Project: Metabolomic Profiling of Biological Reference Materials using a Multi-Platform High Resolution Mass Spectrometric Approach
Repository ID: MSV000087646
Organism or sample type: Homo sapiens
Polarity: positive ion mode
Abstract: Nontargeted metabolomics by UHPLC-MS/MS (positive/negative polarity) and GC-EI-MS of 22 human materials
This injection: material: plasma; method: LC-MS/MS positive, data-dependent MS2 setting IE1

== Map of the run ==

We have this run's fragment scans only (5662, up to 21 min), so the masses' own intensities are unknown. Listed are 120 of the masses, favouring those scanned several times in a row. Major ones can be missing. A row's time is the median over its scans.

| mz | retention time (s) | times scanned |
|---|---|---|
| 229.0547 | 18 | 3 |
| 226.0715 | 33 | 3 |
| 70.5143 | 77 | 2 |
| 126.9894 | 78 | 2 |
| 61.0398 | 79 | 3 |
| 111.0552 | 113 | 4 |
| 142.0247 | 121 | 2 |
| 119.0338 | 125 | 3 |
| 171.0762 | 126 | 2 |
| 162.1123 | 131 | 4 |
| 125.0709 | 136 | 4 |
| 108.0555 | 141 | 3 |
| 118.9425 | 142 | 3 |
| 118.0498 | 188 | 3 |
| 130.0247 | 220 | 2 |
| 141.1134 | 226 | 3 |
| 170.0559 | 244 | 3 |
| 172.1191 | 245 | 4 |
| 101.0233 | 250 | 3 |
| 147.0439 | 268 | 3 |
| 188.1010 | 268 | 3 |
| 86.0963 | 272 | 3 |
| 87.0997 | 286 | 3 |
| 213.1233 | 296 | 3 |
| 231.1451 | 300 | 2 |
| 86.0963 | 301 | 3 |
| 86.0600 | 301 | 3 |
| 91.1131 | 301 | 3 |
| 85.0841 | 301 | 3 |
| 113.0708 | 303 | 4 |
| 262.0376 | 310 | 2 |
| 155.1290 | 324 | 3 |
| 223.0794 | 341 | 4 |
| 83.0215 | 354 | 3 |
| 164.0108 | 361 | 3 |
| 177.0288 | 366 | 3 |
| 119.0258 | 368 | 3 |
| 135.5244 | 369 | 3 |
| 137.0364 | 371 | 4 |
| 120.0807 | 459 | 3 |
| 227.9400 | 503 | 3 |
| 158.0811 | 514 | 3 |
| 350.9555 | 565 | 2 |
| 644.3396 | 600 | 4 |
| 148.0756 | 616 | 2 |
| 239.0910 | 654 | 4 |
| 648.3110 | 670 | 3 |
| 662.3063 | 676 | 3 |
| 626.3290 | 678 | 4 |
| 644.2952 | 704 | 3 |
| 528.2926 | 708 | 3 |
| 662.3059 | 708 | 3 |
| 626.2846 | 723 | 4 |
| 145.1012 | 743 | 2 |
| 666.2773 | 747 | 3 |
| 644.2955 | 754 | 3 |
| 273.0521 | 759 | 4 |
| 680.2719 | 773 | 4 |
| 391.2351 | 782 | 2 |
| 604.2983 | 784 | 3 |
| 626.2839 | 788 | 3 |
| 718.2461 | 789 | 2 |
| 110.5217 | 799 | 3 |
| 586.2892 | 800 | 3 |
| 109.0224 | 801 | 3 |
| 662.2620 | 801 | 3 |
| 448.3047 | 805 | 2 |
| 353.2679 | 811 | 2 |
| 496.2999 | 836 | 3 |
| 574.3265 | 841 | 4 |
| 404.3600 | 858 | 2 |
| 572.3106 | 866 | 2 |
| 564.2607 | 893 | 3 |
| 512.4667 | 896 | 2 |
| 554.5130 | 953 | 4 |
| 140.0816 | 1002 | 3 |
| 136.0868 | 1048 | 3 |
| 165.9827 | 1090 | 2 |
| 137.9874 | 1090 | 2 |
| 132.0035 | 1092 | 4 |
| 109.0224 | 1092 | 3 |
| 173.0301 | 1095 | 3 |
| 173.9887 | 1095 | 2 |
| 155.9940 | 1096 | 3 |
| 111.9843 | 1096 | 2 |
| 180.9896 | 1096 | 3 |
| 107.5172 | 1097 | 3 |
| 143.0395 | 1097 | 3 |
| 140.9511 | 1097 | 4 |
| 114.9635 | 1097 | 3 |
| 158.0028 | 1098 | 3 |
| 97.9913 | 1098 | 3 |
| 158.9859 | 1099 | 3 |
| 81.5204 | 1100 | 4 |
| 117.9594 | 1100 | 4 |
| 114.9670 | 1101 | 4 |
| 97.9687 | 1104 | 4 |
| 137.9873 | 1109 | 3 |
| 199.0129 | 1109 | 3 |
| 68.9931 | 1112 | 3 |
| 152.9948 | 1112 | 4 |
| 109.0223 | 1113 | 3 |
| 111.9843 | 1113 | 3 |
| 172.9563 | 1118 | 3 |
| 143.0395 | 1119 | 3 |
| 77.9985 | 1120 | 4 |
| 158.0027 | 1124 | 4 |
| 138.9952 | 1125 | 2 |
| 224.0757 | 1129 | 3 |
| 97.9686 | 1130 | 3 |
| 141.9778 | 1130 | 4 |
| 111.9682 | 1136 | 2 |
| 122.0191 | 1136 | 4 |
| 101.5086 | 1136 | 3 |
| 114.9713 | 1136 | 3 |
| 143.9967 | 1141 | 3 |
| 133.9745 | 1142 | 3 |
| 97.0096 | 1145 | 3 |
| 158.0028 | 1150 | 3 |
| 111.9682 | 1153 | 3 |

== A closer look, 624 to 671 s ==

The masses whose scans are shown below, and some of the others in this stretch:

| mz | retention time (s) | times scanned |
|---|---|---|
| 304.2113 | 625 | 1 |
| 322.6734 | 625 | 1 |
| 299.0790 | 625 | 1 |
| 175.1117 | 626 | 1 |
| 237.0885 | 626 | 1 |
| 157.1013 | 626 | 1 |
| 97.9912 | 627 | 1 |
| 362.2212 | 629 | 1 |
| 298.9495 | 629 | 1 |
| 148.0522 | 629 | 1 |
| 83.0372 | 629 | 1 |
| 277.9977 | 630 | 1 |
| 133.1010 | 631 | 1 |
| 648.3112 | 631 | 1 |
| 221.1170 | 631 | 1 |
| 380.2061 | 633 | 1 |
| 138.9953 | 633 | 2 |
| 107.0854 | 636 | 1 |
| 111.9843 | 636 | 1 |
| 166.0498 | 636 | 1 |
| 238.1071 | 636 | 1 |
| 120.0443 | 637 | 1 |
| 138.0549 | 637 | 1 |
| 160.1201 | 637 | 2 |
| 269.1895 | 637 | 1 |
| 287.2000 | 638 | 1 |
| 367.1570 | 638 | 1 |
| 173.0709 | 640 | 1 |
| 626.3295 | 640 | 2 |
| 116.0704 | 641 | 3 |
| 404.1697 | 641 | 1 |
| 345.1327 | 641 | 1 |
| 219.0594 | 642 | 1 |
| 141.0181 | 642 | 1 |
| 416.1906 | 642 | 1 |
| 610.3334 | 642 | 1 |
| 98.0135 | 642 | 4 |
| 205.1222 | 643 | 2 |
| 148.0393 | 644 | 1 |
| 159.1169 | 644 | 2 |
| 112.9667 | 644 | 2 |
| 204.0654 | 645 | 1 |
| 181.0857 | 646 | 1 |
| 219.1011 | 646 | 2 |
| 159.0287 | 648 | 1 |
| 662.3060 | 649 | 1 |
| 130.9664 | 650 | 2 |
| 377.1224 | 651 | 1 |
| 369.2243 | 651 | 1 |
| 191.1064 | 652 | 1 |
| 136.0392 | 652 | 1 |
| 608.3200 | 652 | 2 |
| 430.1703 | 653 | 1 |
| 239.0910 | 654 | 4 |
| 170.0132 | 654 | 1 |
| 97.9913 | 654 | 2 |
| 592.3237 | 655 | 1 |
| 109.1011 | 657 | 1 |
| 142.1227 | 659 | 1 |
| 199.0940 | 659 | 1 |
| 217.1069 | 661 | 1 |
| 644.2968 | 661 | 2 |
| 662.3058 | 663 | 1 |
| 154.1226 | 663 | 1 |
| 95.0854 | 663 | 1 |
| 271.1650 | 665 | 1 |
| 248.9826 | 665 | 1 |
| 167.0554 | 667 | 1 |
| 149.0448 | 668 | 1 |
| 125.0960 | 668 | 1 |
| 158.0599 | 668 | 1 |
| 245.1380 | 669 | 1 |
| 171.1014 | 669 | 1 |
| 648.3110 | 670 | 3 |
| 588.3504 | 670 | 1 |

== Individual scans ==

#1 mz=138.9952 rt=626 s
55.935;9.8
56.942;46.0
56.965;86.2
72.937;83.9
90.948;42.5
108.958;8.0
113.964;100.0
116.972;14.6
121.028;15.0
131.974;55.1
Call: Likely inorganic or metal-containing ion.

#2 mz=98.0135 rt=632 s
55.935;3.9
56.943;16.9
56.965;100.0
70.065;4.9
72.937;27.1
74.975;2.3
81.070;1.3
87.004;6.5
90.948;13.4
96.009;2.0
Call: Likely inorganic or metal-containing ion.

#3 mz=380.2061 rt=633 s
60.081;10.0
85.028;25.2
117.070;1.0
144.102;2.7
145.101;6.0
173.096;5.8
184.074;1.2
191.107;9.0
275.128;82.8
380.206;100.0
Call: Ion formula C20H30NO6+; adduct and structure open. Class: Fatty Acyls.
Peak formulas, by exact mass:
  60.081: C3H10N+
  85.028: C4H5O2+
  145.101: C11H13+
  173.096: C12H13O+
  191.107: C12H15O2+
  275.128: C16H19O4+
  380.206: precursor

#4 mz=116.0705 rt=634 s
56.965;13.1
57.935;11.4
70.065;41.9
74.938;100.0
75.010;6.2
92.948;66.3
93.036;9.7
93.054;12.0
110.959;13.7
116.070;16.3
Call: Ion formula C5H10NO2+; adduct and structure open. Some main peaks are unassigned, so the spectrum may be mixed.

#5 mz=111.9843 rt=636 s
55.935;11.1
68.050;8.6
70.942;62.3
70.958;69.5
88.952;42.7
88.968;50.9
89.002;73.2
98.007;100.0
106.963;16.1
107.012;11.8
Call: Likely inorganic or metal-containing ion.

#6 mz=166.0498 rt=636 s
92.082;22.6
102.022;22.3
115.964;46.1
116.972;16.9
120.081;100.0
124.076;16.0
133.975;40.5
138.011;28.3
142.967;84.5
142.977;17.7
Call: Best ion formula, uncertain: C8H8NO3+. This ion alone may not settle the call.

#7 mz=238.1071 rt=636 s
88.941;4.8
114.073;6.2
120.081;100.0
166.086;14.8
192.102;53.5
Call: C12H16NO4+; most likely C12H15NO4 as [M+H]+. No structure assigned. Class: Carboxylic acids and derivatives.
Peak formulas, by exact mass:
  120.081: C8H10N+
  166.086: C9H12NO2+ (loss of C3H4O2)
  192.102: C11H14NO2+ (loss of CH2O2)
Chance of each structure for C12H15NO4 [M+H]+:
  N-lactoyl-phenylalanine, CC(O)C(=O)NC(Cc1ccccc1)C(=O)O, p=0.27
  not listed, p=0.73

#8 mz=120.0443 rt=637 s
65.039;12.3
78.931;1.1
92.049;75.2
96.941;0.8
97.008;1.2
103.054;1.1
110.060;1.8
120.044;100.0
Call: Ion formula C7H6NO+; adduct and structure open.
Peak formulas, by exact mass:
  65.039: C5H5+ (loss of C2HNO)
  92.049: C6H6N+ (loss of CO)
  120.044: precursor

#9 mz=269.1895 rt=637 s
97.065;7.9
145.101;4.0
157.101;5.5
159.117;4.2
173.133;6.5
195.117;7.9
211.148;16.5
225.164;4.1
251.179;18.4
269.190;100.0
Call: Ion formula C19H25O+; adduct and structure open. Class: Steroids and steroid derivatives.
Peak formulas, by exact mass:
  97.065: C6H9O+
  145.101: C11H13+
  157.101: C12H13+
  159.117: C12H15+
  173.133: C13H17+ (loss of C6H8O)
  195.117: C15H15+ (loss of C4H10O)
  211.148: C16H19+ (loss of C3H6O)
  225.164: C17H21+ (loss of C2H4O)
  251.179: C19H23+ (loss of H2O)
  269.190: precursor

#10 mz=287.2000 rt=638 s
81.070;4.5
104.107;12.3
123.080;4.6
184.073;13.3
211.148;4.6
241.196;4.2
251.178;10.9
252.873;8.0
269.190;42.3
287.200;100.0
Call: Precursor loses H2O to 269.190, 2 H2O to 251.178. Fragments with one fitting formula: 123.080 C8H11O+, 81.070 C6H9+.

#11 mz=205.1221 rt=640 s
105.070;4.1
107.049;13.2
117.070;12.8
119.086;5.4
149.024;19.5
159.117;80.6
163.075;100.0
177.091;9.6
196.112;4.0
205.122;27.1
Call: Ion formula C13H17O2+; adduct and structure open.
Peak formulas, by exact mass:
  105.070: C8H9+
  107.049: C7H7O+ (loss of C6H10O)
  117.070: C9H9+ (loss of C4H8O2)
  119.086: C9H11+ (loss of C4H6O2)
  159.117: C12H15+ (loss of CH2O2)
  163.075: C10H11O2+ (loss of C3H6)
  177.091: C11H13O2+ (loss of C2H4)
  205.122: precursor

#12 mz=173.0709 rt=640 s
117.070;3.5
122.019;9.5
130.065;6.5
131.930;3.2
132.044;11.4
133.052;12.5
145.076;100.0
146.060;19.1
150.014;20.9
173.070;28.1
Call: Ion formula C10H9N2O+; adduct and structure open.
Peak formulas, by exact mass:
  130.065: C9H8N+ (loss of HNCO)
  132.044: C8H6NO+ (loss of C2H3N)
  133.052: C8H7NO+•
  145.076: C9H9N2+ (loss of CO)
  146.060: C9H8NO+ (loss of HCN)
  173.070: precursor

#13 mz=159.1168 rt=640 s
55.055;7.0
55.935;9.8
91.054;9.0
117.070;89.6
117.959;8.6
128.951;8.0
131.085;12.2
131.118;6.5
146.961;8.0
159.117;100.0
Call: Ion formula C12H15+; adduct and structure open. This scan alone may not settle the call.
Peak formulas, by exact mass:
  55.055: C4H7+
  91.054: C7H7+ (loss of C5H8)
  117.070: C9H9+ (loss of C3H6)
  131.085: C10H11+ (loss of C2H4)
  159.117: precursor

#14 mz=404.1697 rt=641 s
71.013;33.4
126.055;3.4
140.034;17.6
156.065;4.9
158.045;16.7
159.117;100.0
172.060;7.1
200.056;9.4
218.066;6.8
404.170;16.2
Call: Best ion formula, uncertain: C21H26NO7+.
Peak formulas, by exact mass:
  71.013: C3H3O2+
  140.034: C6H6NO3+
  156.065: C7H10NO3+
  158.045: C6H8NO4+
  159.117: C12H15+
  172.060: C7H10NO4+
  200.056: C8H10NO5+
  218.066: C8H12NO6+
  404.170: precursor

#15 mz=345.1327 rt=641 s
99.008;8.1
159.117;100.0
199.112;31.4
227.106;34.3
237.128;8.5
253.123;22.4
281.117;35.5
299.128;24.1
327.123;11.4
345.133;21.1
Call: Ion formula C19H21O6+; adduct and structure open.
Peak formulas, by exact mass:
  99.008: C4H3O3+
  159.117: C12H15+
  199.112: C14H15O+
  227.106: C15H15O2+
  237.128: C17H17O+
  253.123: C17H17O2+ (loss of C2H4O4)
  281.117: C18H17O3+ (loss of CH2O2 + H2O)
  299.128: C18H19O4+ (loss of CH2O2)
  327.123: C19H19O5+ (loss of H2O)
  345.133: precursor

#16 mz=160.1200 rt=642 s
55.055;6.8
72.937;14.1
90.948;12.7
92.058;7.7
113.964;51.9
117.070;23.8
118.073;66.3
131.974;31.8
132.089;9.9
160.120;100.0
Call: Ion formula C12H15+; adduct and structure open. What was isolated is the M+1 isotope of that ion.

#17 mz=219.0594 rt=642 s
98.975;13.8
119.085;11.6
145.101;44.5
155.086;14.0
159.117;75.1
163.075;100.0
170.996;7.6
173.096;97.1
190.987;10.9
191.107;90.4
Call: Fragments with one fitting formula: 155.086 C12H11+, 119.085 C9H11+.

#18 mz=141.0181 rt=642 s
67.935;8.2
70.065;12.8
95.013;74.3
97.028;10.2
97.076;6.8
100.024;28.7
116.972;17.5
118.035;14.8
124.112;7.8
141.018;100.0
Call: Precursor loses CO2 to 97.028, CH2O2 to 95.013. Fragments with one fitting formula: 97.028 C5H5O2+, 95.013 C5H3O2+.

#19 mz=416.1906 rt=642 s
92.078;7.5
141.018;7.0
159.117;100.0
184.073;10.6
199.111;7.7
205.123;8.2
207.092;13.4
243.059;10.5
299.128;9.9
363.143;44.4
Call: C19H30NO9+; most likely C19H26O9 as [M+NH4]+. No structure assigned. This scan alone may not settle the call.
Peak formulas, by exact mass:
  141.018: C6H5O4+
  159.117: C12H15+
  199.111: C14H15O+
  205.123: C13H17O2+
  299.128: C18H19O4+
  363.143: C19H23O7+ (loss of 2 H2O + NH3)

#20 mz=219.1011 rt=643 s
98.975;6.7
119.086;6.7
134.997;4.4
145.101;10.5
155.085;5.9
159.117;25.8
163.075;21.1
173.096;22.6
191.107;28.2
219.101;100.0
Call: Ion formula C13H15O3+; adduct and structure open.
Peak formulas, by exact mass:
  119.086: C9H11+
  145.101: C11H13+ (loss of C2H2O3)
  155.085: C12H11+ (loss of CH2O2 + H2O)
  163.075: C10H11O2+ (loss of C3H4O)
  173.096: C12H13O+ (loss of CH2O2)
  191.107: C12H15O2+ (loss of CO)
  219.101: precursor

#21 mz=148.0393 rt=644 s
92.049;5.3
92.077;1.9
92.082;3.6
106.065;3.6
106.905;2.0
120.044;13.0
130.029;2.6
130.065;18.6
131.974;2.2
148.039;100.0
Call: Ion formula C8H6NO2+; adduct and structure open.

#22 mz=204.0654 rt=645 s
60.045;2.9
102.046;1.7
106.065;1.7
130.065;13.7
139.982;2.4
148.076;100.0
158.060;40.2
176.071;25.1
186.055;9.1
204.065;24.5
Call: C11H10NO3+; most likely C11H9NO3 as [M+H]+. No structure assigned.
Peak formulas, by exact mass:
  130.065: C9H8N+ (loss of C2H2O3)
  148.076: C9H10NO+ (loss of C2O2)
  158.060: C10H8NO+ (loss of CH2O2)
  176.071: C10H10NO2+ (loss of CO)
  186.055: C11H8NO2+ (loss of H2O)
  204.065: precursor
Chance of each structure for C11H9NO3 [M+H]+:
  Indole-3-pyrubate, O=C(O)C(=O)Cc1c[nH]c2ccccc12, p=0.18
  not listed, p=0.82

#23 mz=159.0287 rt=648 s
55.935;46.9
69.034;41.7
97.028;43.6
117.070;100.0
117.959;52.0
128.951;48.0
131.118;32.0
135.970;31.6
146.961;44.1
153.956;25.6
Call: Best ion formula, uncertain: C6H7O5+. This ion alone may not settle the call. Some main peaks are unassigned, so the spectrum may be mixed.

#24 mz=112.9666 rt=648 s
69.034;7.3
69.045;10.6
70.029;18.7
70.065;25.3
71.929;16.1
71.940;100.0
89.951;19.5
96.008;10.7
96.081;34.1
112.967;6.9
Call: No annotation.

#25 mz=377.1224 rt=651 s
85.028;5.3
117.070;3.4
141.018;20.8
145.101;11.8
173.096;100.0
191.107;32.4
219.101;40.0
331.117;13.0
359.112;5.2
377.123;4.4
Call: Best ion formula, uncertain: C19H21O8+.
Peak formulas, by exact mass:
  85.028: C4H5O2+
  141.018: C6H5O4+
  145.101: C11H13+
  173.096: C12H13O+
  191.107: C12H15O2+
  219.101: C13H15O3+
  331.117: C18H19O6+ (loss of CH2O2)
  359.112: C19H19O7+ (loss of H2O)
  377.123: precursor

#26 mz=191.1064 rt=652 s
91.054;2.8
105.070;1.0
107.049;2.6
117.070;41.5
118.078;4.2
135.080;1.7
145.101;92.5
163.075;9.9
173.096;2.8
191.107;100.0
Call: Ion formula C12H15O2+; adduct and structure open. Possibly formed in the source.
Peak formulas, by exact mass:
  117.070: C9H9+ (loss of C3H6O2)
  145.101: C11H13+ (loss of CH2O2)
  163.075: C10H11O2+ (loss of C2H4)
  191.107: precursor

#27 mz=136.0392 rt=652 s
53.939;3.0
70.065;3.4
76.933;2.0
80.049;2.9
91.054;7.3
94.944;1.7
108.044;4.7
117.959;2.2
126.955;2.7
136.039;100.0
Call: Best ion formula, uncertain: C7H6NO2+.

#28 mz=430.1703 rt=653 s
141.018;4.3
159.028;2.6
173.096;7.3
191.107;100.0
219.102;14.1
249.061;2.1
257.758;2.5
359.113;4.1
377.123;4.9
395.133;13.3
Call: Tentatively CC(Cc1ccc(C(C)C(=O)OC2OC(C(=O)O)C(O)C(O)C2O)cc1)C(=O)O or a related isomer (C19H24O10, [M+NH4]+).
Peak formulas, by exact mass:
  141.018: C6H5O4+
  173.096: C12H13O+
  191.107: C12H15O2+
  219.102: C13H15O3+
  359.113: C19H19O7+
  377.123: C19H21O8+ (loss of 2 H2O + NH3)
  395.133: C19H23O9+ (loss of H2O + NH3)
Chance of each structure for C19H24O10 [M+NH4]+:
  CC(Cc1ccc(C(C)C(=O)OC2OC(C(=O)O)C(O)C(O)C2O)cc1)C(=O)O, p=0.17
  not listed, p=0.83

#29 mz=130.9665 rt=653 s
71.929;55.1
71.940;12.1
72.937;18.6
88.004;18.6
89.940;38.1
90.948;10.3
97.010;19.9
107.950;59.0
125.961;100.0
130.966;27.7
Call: Likely inorganic or metal-containing ion.

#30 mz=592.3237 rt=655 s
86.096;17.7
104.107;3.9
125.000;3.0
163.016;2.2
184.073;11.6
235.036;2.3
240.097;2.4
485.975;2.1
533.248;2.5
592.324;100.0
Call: Best ion formula, uncertain: C28H51NO10P+.
Peak formulas, by exact mass:
  86.096: C5H12N+
  104.107: C5H14NO+
  125.000: C2H6O4P+
  163.016: C5H8O4P+
  184.073: C5H15NO4P+
  235.036: C8H12O6P+
  592.324: precursor

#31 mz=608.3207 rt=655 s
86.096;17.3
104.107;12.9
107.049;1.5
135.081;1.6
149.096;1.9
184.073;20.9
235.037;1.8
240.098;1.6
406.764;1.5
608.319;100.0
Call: Formula candidates: C28H51NO11P+ 0.17. Fragments with one fitting formula: 149.096 C10H13O+, 135.081 C9H11O+, 107.049 C7H7O+, 104.107 C5H14NO+, 86.096 C5H12N+. Often a marker: 104.107 (choline); isomers are possible.

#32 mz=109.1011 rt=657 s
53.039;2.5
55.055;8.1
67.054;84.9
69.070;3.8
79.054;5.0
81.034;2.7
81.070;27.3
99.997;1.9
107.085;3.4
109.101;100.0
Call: Ion formula C8H13+; adduct and structure open.
Peak formulas, by exact mass:
  55.055: C4H7+ (loss of C4H6)
  67.054: C5H7+ (loss of C3H6)
  69.070: C5H9+ (loss of C3H4)
  79.054: C6H7+ (loss of C2H6)
  81.070: C6H9+ (loss of C2H4)
  109.101: precursor

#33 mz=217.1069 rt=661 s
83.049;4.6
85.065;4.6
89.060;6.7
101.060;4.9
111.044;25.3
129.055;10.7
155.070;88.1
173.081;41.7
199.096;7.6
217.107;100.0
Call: Ion formula C10H17O5+; adduct and structure open.
Peak formulas, by exact mass:
  83.049: C5H7O+
  85.065: C5H9O+
  89.060: C4H9O2+
  101.060: C5H9O2+
  111.044: C6H7O2+
  129.055: C6H9O3+ (loss of C4H8O2)
  155.070: C8H11O3+ (loss of C2H6O2)
  173.081: C8H13O4+ (loss of C2H4O)
  199.096: C10H15O4+ (loss of H2O)
  217.107: precursor

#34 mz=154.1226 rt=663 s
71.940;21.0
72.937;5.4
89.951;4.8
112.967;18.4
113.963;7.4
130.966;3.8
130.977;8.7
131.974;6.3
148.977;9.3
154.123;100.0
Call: Ion formula C9H16NO+; adduct and structure open. This ion alone may not settle the call.

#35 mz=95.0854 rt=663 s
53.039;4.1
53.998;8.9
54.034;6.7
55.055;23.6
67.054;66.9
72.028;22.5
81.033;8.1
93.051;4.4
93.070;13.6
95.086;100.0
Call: Best ion formula, uncertain: C7H11+.
Peak formulas, by exact mass:
  53.039: C4H5+ (loss of C3H6)
  55.055: C4H7+ (loss of C3H4)
  67.054: C5H7+ (loss of C2H4)
  95.086: precursor

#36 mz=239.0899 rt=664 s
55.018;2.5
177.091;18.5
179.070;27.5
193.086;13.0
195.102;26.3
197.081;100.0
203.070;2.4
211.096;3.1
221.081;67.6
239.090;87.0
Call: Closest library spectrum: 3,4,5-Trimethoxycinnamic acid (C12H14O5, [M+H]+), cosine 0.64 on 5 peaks; too weak to name it. Precursor loses H2O to 221.081.

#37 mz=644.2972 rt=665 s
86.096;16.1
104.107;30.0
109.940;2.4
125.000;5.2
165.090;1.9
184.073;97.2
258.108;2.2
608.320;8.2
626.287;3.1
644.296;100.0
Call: Fragments with one fitting formula: 104.107 C5H14NO+, 86.096 C5H12N+. Often a marker: 104.107 (choline); isomers are possible.

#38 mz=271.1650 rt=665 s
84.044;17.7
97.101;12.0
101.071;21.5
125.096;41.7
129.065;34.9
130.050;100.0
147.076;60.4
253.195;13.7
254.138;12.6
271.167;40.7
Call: [M+H]+ of FA 8:1 amide of glutamine, C13H22N2O4; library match, given at the level the spectrum supports. The chain is known only by its carbons and double bonds. Belongs to N-acyl amide.
Peak formulas, by exact mass:
  84.044: C4H6NO+
  97.101: C7H13+
  101.071: C4H9N2O+
  125.096: C8H13O+
  129.065: C5H9N2O2+
  130.050: C5H8NO3+
  147.076: C5H11N2O3+
  254.138: C13H20NO4+ (loss of NH3)
  271.167: precursor

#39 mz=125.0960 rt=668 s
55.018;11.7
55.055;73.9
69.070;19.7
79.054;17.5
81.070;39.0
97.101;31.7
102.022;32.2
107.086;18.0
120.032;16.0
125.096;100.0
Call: Ion formula C8H13O+; adduct and structure open. Possibly formed in the source.
Peak formulas, by exact mass:
  55.018: C3H3O+ (loss of C5H10)
  55.055: C4H7+ (loss of C4H6O)
  69.070: C5H9+ (loss of C3H4O)
  79.054: C6H7+ (loss of C2H6O)
  81.070: C6H9+ (loss of C2H4O)
  97.101: C7H13+ (loss of CO)
  107.086: C8H11+ (loss of H2O)
  125.096: precursor

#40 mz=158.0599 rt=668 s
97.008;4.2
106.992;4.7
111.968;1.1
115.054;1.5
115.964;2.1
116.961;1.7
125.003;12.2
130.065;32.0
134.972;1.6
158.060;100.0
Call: Ion formula C10H8NO+; adduct and structure open.
Peak formulas, by exact mass:
  115.054: C9H7+ (loss of HNCO)
  130.065: C9H8N+ (loss of CO)
  158.060: precursor

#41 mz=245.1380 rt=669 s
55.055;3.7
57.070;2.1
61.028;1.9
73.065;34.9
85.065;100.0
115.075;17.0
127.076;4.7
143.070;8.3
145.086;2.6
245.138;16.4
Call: Ion formula C12H21O5+; adduct and structure open.
Peak formulas, by exact mass:
  73.065: C4H9O+
  85.065: C5H9O+
  115.075: C6H11O2+
  127.076: C7H11O2+
  143.070: C7H11O3+
  245.138: precursor

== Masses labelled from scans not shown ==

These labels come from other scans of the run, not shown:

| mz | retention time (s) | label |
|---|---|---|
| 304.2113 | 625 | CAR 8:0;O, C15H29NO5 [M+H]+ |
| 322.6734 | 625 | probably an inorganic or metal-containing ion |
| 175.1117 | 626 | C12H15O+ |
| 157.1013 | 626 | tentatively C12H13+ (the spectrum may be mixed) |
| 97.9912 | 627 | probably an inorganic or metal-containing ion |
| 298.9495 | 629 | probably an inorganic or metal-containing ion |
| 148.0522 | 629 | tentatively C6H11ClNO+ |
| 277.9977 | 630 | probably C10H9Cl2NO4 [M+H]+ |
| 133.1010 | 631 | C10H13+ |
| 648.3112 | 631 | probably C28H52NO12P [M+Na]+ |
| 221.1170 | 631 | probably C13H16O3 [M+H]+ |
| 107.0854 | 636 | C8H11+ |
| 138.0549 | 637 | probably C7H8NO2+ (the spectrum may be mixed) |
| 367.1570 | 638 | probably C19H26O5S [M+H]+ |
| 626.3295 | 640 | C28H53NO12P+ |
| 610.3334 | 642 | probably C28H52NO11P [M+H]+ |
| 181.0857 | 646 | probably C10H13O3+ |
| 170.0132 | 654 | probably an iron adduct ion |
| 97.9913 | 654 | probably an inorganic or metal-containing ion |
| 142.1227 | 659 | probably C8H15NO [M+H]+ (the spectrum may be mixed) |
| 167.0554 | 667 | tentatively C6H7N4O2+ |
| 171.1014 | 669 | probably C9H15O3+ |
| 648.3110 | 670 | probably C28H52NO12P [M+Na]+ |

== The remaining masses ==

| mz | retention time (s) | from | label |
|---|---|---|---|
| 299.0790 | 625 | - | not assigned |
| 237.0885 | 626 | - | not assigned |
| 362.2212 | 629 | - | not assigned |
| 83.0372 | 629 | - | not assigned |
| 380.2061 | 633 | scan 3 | C20H30NO6+ |
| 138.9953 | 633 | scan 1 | probably an inorganic or metal-containing ion |
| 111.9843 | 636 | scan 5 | probably an inorganic or metal-containing ion |
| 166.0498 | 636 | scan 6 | tentatively C8H8NO3+ |
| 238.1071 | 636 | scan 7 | probably C12H15NO4 [M+H]+ |
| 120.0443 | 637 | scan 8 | C7H6NO+ |
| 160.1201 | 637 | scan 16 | perhaps an isotope peak of C12H15+ |
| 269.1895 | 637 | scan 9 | C19H25O+ |
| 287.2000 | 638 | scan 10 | not assigned |
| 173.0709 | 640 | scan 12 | C10H9N2O+ |
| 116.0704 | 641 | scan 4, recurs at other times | probably C5H10NO2+ (the spectrum may be mixed) (perhaps background, or a peak's tail) |
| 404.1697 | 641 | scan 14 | tentatively C21H26NO7+ |
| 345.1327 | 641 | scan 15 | C19H21O6+ |
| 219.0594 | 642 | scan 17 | not assigned |
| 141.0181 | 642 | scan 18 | not assigned |
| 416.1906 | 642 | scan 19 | probably C19H26O9 [M+NH4]+ |
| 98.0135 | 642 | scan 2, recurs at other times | probably an inorganic or metal-containing ion (perhaps background, or a peak's tail) |
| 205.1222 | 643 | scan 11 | C13H17O2+ |
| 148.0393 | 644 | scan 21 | probably C8H6NO2+ |
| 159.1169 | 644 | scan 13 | probably C12H15+ |
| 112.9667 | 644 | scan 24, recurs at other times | not assigned (perhaps background, or a peak's tail) |
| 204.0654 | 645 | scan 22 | probably C11H9NO3 [M+H]+ |
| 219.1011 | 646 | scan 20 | C13H15O3+ |
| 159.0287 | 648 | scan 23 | tentatively C6H7O5+ (the spectrum may be mixed) |
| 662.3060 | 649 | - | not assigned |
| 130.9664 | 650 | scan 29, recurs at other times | probably an inorganic or metal-containing ion (perhaps background, or a peak's tail) |
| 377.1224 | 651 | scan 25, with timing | probably [M+H-2H2O]+ of the molecule that gives 430.1703 (C19H24O10) |
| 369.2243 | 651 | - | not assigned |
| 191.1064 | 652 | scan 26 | C12H15O2+ |
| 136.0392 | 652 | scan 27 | tentatively C7H6NO2+ |
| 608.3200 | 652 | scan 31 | not assigned |
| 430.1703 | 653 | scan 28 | tentatively CC(Cc1ccc(C(C)C(=O)OC2OC(C(=O)O)C(O)C(O)C2O)cc1)C(=O)O or an isomer, C19H24O10 [M+NH4]+ |
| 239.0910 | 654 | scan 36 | not assigned |
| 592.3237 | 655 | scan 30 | tentatively C28H51NO10P+ |
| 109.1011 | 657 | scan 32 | C8H13+ |
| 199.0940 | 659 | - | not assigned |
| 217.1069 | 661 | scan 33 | C10H17O5+ |
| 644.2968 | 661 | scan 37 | not assigned |
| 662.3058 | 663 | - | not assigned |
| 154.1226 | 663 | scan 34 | probably C9H16NO+ |
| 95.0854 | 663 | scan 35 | tentatively C7H11+ |
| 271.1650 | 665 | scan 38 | putatively FA 8:1 amide of glutamine, C13H22N2O4 [M+H]+ |
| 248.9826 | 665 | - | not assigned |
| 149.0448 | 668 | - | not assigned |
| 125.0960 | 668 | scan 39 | C8H13O+ |
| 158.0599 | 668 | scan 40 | C10H8NO+ |
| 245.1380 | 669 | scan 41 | C12H21O5+ |
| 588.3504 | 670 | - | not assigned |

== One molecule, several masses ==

- At 653 s, 2 masses probably come from one molecule, tentatively CC(Cc1ccc(C(C)C(=O)OC2OC(C(=O)O)C(O)C(O)C2O)cc1)C(=O)O or an isomer (C19H24O10): 430.1703 [M+NH4]+ and 377.1224 [M+H-2H2O]+.